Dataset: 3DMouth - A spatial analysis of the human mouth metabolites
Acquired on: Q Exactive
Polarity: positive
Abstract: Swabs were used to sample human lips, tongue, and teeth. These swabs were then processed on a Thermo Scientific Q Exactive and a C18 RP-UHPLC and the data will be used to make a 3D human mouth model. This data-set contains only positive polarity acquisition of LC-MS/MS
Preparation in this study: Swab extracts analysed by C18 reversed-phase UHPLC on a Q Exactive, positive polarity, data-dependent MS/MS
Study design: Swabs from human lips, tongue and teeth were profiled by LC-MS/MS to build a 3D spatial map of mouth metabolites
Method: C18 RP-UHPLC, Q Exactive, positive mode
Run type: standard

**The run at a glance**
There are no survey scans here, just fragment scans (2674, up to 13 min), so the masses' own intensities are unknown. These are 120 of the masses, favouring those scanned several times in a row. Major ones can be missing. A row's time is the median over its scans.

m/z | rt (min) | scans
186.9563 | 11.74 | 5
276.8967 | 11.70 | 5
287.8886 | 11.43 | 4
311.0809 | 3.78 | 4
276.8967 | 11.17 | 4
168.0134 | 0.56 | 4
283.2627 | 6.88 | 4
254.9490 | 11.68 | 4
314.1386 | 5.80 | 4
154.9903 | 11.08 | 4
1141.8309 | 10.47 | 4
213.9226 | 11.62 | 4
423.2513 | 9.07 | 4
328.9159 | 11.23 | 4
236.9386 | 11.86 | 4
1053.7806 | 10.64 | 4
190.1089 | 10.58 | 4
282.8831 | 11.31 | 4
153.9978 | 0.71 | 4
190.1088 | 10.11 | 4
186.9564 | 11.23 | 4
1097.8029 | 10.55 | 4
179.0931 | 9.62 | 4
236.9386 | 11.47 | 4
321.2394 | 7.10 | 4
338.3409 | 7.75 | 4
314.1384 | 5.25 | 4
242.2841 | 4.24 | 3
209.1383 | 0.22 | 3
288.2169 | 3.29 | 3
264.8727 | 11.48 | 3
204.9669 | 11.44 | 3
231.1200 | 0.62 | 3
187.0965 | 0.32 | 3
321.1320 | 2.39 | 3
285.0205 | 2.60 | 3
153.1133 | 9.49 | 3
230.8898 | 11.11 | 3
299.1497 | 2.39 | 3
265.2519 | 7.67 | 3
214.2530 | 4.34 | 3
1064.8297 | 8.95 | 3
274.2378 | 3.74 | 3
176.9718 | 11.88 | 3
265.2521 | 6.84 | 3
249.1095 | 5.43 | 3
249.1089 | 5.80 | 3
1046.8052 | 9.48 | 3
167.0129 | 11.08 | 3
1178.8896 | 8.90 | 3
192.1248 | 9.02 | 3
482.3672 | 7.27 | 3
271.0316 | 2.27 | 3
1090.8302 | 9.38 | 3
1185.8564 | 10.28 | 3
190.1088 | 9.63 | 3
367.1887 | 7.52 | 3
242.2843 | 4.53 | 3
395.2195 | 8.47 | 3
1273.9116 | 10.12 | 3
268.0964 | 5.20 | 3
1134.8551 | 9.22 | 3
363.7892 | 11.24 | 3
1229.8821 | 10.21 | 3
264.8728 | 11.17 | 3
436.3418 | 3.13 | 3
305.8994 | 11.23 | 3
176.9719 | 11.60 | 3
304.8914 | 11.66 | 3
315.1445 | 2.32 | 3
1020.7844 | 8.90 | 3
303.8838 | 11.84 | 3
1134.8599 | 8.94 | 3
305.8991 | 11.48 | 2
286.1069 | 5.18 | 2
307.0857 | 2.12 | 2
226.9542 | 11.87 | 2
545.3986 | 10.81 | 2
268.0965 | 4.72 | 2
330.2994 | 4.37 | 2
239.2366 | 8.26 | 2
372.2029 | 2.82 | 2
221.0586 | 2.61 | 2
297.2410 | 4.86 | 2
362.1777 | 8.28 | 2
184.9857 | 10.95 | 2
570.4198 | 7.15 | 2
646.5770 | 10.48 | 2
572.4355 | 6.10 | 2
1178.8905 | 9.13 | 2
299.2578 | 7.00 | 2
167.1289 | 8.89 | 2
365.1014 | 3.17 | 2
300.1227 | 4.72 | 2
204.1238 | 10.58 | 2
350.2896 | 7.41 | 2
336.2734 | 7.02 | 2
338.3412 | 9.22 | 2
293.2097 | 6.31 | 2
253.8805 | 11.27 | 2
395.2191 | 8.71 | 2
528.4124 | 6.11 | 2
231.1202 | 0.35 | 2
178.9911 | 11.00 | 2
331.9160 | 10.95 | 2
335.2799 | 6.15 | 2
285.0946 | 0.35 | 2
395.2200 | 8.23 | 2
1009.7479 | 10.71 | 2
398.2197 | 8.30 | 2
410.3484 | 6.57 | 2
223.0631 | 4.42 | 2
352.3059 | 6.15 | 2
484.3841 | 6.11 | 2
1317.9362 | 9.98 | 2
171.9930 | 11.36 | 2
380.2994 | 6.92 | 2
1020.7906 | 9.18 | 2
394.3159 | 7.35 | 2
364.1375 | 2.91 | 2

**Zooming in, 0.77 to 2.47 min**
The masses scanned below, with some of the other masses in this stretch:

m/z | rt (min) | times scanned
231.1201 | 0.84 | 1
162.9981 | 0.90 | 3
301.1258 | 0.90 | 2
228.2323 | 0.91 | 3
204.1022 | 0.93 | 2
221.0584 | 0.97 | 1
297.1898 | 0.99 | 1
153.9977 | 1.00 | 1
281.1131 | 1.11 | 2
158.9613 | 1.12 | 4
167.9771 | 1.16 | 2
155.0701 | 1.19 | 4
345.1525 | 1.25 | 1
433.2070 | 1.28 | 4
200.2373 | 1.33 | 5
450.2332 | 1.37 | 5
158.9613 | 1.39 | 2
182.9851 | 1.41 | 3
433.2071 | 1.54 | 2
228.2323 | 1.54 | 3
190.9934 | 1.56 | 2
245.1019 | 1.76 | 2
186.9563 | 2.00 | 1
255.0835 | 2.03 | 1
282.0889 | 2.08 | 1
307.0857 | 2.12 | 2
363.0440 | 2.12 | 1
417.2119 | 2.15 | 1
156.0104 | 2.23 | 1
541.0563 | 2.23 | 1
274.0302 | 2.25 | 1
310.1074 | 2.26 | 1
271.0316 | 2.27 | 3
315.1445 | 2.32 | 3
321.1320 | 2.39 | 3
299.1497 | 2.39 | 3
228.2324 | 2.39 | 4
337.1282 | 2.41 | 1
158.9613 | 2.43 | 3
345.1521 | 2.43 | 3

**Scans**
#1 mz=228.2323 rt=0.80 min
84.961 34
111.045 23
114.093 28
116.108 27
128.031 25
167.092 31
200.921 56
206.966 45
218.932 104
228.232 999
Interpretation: Likely inorganic or metal-containing ion. Confidence 0.80.

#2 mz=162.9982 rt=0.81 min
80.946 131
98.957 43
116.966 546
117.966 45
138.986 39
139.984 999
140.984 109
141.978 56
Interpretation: Likely inorganic or metal-containing ion. Confidence 0.80.

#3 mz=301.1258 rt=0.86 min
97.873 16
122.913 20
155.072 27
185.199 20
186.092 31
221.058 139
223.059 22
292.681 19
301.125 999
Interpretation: Tentative composition C13H18N4NaO3+. Another ion of the same compound would help confirm this.

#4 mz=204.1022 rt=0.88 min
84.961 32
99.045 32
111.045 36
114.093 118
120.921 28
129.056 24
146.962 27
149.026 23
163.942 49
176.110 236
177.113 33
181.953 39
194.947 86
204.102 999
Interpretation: Ion formula C12H14NO2+; adduct and structure open.

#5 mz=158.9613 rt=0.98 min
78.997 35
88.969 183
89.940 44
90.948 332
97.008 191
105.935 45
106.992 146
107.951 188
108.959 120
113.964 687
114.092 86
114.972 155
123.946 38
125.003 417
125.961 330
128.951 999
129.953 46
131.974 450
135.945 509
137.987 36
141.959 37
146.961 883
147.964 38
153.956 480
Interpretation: Likely salt cluster ion. Confidence 0.80.

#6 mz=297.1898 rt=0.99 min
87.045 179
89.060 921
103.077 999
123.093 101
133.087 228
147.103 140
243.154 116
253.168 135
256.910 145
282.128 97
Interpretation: [M+H]+ of C13H28O7; best candidate, uncertain: hexaethylene glycol monomethyl ether, COCCOCCOCCOCCOCCOCCO. Confidence 0.66. Likely class: Organooxygen compounds. This scan alone may not settle the call.
Ranked candidates for C13H28O7 [M+H]+:
- hexaethylene glycol monomethyl ether, COCCOCCOCCOCCOCCOCCO (66%)
- something else (34%)
Peaks:
- 253.168: C11H25O6+
- 147.103: C7H15O3+
- 133.087: C6H13O3+
- 103.077: C5H11O2+
- 89.060: C4H9O2+
- 87.045: C4H7O2+

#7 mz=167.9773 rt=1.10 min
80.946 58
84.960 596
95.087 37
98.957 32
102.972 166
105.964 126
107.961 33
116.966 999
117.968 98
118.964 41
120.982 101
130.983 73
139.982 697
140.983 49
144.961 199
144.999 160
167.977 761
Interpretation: Likely inorganic or metal-containing ion. Confidence 0.80.

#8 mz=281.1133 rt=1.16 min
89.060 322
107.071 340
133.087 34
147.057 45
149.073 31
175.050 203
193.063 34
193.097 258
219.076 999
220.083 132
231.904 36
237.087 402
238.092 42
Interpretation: Tentative composition C13H17N2O5+. This scan alone may not settle the call. Confidence 0.73.
Ranked candidates for C13H18N2O6 [M+H-H2O]+:
- Cc1ccc(NC(=O)OCCO)cc1NC(=O)OCCO (16%)
- something else (84%)
Peaks:
- 237.087: C11H13N2O4+
- 219.076: C11H11N2O3+
- 193.097: C10H13N2O2+
- 175.050: C9H7N2O2+
- 147.057: C8H7N2O+
- 107.071: C4H11O3+
- 89.060: C4H9O2+

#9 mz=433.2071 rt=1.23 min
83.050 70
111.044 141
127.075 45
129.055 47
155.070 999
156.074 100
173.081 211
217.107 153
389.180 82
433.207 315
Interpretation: [M+H]+ of C20H32O10; best candidate, uncertain: 1,4,7,14,17,20-hexaoxacyclohexacosane-8,13,21,26-tetrone, O=C1CCCCC(=O)OCCOCCOC(=O)CCCCC(=O)OCCOCCO1. Confidence 0.67. Likely class: Carboxylic acids and derivatives.
Ranked candidates for C20H32O10 [M+H]+:
- 1,4,7,14,17,20-hexaoxacyclohexacosane-8,13,21,26-tetrone, O=C1CCCCC(=O)OCCOCCOC(=O)CCCCC(=O)OCCOCCO1 (67%)
- something else (33%)
Peaks:
- 433.207: C20H33O10+ precursor
- 389.180: C18H29O9+
- 217.107: C10H17O5+
- 173.081: C8H13O4+
- 155.070: C8H11O3+
- 129.055: C6H9O3+
- 127.075: C7H11O2+
- 111.044: C6H7O2+
- 83.050: C5H7O+

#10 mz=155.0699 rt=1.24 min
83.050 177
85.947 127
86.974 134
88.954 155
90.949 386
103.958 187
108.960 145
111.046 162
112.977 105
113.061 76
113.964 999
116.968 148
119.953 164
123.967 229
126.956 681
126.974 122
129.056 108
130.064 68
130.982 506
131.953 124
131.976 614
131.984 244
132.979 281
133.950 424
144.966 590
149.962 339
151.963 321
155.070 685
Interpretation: Tentative composition C8H11O3+. This scan alone may not settle the call. Much of the strong signal is not assigned to this ion.

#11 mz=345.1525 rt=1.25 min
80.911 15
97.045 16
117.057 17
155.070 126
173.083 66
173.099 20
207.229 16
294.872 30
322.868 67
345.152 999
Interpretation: Tentative composition C14H26NaO8+. Another ion of the same compound would help confirm this. Confidence 0.87.
Peaks:
- 345.152: C14H26NaO8+ precursor
- 173.099: C12H13O+
- 173.083: C8H13O4+
- 117.057: C5H9O3+

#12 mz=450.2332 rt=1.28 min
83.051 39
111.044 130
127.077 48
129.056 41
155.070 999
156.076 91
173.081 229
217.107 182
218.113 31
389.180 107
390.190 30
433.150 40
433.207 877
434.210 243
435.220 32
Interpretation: [M+NH4]+ of C20H32O10, probably 1,4,7,14,17,20-hexaoxacyclohexacosane-8,13,21,26-tetrone, O=C1CCCCC(=O)OCCOCCOC(=O)CCCCC(=O)OCCOCCO1. Confidence 0.74. Likely class: Carboxylic acids and derivatives.
Ranked candidates for C20H32O10 [M+NH4]+:
- 1,4,7,14,17,20-hexaoxacyclohexacosane-8,13,21,26-tetrone, O=C1CCCCC(=O)OCCOCCOC(=O)CCCCC(=O)OCCOCCO1 (74%)
- something else (26%)
Peaks:
- 433.207: C20H33O10+
- 389.180: C18H29O9+
- 217.107: C10H17O5+
- 173.081: C8H13O4+
- 155.070: C8H11O3+
- 129.056: C6H9O3+
- 127.077: C7H11O2+
- 111.044: C6H7O2+

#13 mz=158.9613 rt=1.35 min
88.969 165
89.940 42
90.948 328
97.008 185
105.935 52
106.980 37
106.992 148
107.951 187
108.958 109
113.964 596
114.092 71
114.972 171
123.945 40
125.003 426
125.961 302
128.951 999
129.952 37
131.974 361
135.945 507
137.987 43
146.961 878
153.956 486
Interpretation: Likely salt cluster ion. Confidence 0.80.

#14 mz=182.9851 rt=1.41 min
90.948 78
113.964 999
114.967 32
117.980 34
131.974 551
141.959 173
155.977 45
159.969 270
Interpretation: Likely inorganic or metal-containing ion. Confidence 0.80.

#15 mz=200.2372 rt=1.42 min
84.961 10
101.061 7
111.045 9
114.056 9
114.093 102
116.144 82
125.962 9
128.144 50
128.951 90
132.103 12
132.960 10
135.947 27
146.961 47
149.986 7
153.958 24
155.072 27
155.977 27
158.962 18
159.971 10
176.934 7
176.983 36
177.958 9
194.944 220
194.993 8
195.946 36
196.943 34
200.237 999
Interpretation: Tentative composition C13H30N+. This scan alone may not settle the call.

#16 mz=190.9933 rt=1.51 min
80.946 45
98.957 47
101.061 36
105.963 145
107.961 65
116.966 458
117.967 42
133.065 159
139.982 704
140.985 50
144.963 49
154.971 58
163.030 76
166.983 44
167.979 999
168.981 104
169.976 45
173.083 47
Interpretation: Likely inorganic or metal-containing ion. Confidence 0.80.

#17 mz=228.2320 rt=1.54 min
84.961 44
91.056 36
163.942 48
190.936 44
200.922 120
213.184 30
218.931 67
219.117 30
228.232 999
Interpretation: Likely inorganic or metal-containing ion. Confidence 0.80.

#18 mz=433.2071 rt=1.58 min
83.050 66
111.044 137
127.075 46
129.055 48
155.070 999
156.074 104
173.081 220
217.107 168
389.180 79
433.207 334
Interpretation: [M+H]+ of C20H32O10; best candidate, uncertain: 1,4,7,14,17,20-hexaoxacyclohexacosane-8,13,21,26-tetrone, O=C1CCCCC(=O)OCCOCCOC(=O)CCCCC(=O)OCCOCCO1. Confidence 0.67. Likely class: Carboxylic acids and derivatives.
Ranked candidates for C20H32O10 [M+H]+:
- 1,4,7,14,17,20-hexaoxacyclohexacosane-8,13,21,26-tetrone, O=C1CCCCC(=O)OCCOCCOC(=O)CCCCC(=O)OCCOCCO1 (67%)
- something else (33%)
Peaks:
- 433.207: C20H33O10+ precursor
- 389.180: C18H29O9+
- 217.107: C10H17O5+
- 173.081: C8H13O4+
- 155.070: C8H11O3+
- 129.055: C6H9O3+
- 127.075: C7H11O2+
- 111.044: C6H7O2+
- 83.050: C5H7O+

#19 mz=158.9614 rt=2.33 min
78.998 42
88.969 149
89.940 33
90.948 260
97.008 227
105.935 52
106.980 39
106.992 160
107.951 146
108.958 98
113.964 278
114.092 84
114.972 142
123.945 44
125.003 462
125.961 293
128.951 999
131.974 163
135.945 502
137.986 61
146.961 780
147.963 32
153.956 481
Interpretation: Likely salt cluster ion. Confidence 0.80.

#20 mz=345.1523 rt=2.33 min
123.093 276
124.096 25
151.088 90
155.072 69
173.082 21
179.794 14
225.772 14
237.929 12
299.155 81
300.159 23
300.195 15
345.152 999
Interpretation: Ion formula C14H26NaO8+; adduct and structure open. Another ion of the same compound would help confirm this.

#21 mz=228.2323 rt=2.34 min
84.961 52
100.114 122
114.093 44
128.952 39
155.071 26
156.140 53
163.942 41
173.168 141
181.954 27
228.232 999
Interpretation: Tentative composition C14H30NO+.

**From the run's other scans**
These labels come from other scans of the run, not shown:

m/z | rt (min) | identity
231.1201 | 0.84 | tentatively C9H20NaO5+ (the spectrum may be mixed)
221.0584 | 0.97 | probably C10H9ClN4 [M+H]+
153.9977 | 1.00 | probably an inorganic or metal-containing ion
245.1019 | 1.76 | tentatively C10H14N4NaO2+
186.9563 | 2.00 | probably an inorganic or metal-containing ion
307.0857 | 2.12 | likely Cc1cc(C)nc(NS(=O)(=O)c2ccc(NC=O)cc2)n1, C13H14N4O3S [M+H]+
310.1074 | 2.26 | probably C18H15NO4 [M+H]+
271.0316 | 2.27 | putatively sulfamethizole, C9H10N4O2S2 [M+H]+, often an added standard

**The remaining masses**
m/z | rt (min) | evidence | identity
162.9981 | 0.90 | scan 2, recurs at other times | probably an inorganic or metal-containing ion (perhaps background, or a peak's tail)
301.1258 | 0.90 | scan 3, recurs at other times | tentatively C13H18N4NaO3+ (perhaps background, or a peak's tail)
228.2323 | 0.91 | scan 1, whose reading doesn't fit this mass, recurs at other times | unknown (perhaps background, or a peak's tail)
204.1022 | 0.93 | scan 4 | probably C12H14NO2+
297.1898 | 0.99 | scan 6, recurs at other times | tentatively hexaethylene glycol monomethyl ether, C13H28O7 [M+H]+, usually a lab contaminant (perhaps background, or a peak's tail)
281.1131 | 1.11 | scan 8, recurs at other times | tentatively C13H17N2O5+ (perhaps background, or a peak's tail)
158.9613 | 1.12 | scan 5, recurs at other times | probably a salt cluster ion (perhaps background, or a peak's tail)
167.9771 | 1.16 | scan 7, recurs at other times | probably an inorganic or metal-containing ion (perhaps background, or a peak's tail)
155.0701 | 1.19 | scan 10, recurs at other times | tentatively C8H11O3+ (the spectrum may be mixed) (perhaps background, or a peak's tail)
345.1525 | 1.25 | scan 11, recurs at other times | tentatively C14H26NaO8+ (perhaps background, or a peak's tail)
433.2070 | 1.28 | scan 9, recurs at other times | tentatively 1,4,7,14,17,20-hexaoxacyclohexacosane-8,13,21,26-tetrone, C20H32O10 [M+H]+, usually a lab contaminant (perhaps background, or a peak's tail)
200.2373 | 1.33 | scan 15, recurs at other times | tentatively C13H30N+ (perhaps background, or a peak's tail)
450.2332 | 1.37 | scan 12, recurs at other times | likely 1,4,7,14,17,20-hexaoxacyclohexacosane-8,13,21,26-tetrone, C20H32O10 [M+NH4]+, usually a lab contaminant (perhaps background, or a peak's tail)
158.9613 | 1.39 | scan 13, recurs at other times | probably a salt cluster ion (perhaps background, or a peak's tail)
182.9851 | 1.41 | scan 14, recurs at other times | probably an inorganic or metal-containing ion (perhaps background, or a peak's tail)
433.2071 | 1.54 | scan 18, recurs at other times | tentatively 1,4,7,14,17,20-hexaoxacyclohexacosane-8,13,21,26-tetrone, C20H32O10 [M+H]+, usually a lab contaminant (perhaps background, or a peak's tail)
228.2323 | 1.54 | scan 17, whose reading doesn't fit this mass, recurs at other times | unknown (perhaps background, or a peak's tail)
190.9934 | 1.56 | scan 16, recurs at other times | probably an inorganic or metal-containing ion (perhaps background, or a peak's tail)
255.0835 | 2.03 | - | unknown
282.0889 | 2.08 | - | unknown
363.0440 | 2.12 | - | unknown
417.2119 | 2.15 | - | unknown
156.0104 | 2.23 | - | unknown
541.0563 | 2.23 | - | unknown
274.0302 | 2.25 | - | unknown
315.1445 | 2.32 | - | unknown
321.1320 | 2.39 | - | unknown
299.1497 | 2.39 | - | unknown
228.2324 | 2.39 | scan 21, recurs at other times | tentatively C14H30NO+ (perhaps background, or a peak's tail)
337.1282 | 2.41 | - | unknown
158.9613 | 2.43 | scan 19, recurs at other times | probably a salt cluster ion (perhaps background, or a peak's tail)
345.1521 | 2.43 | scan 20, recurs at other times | probably C14H26NaO8+ (perhaps background, or a peak's tail)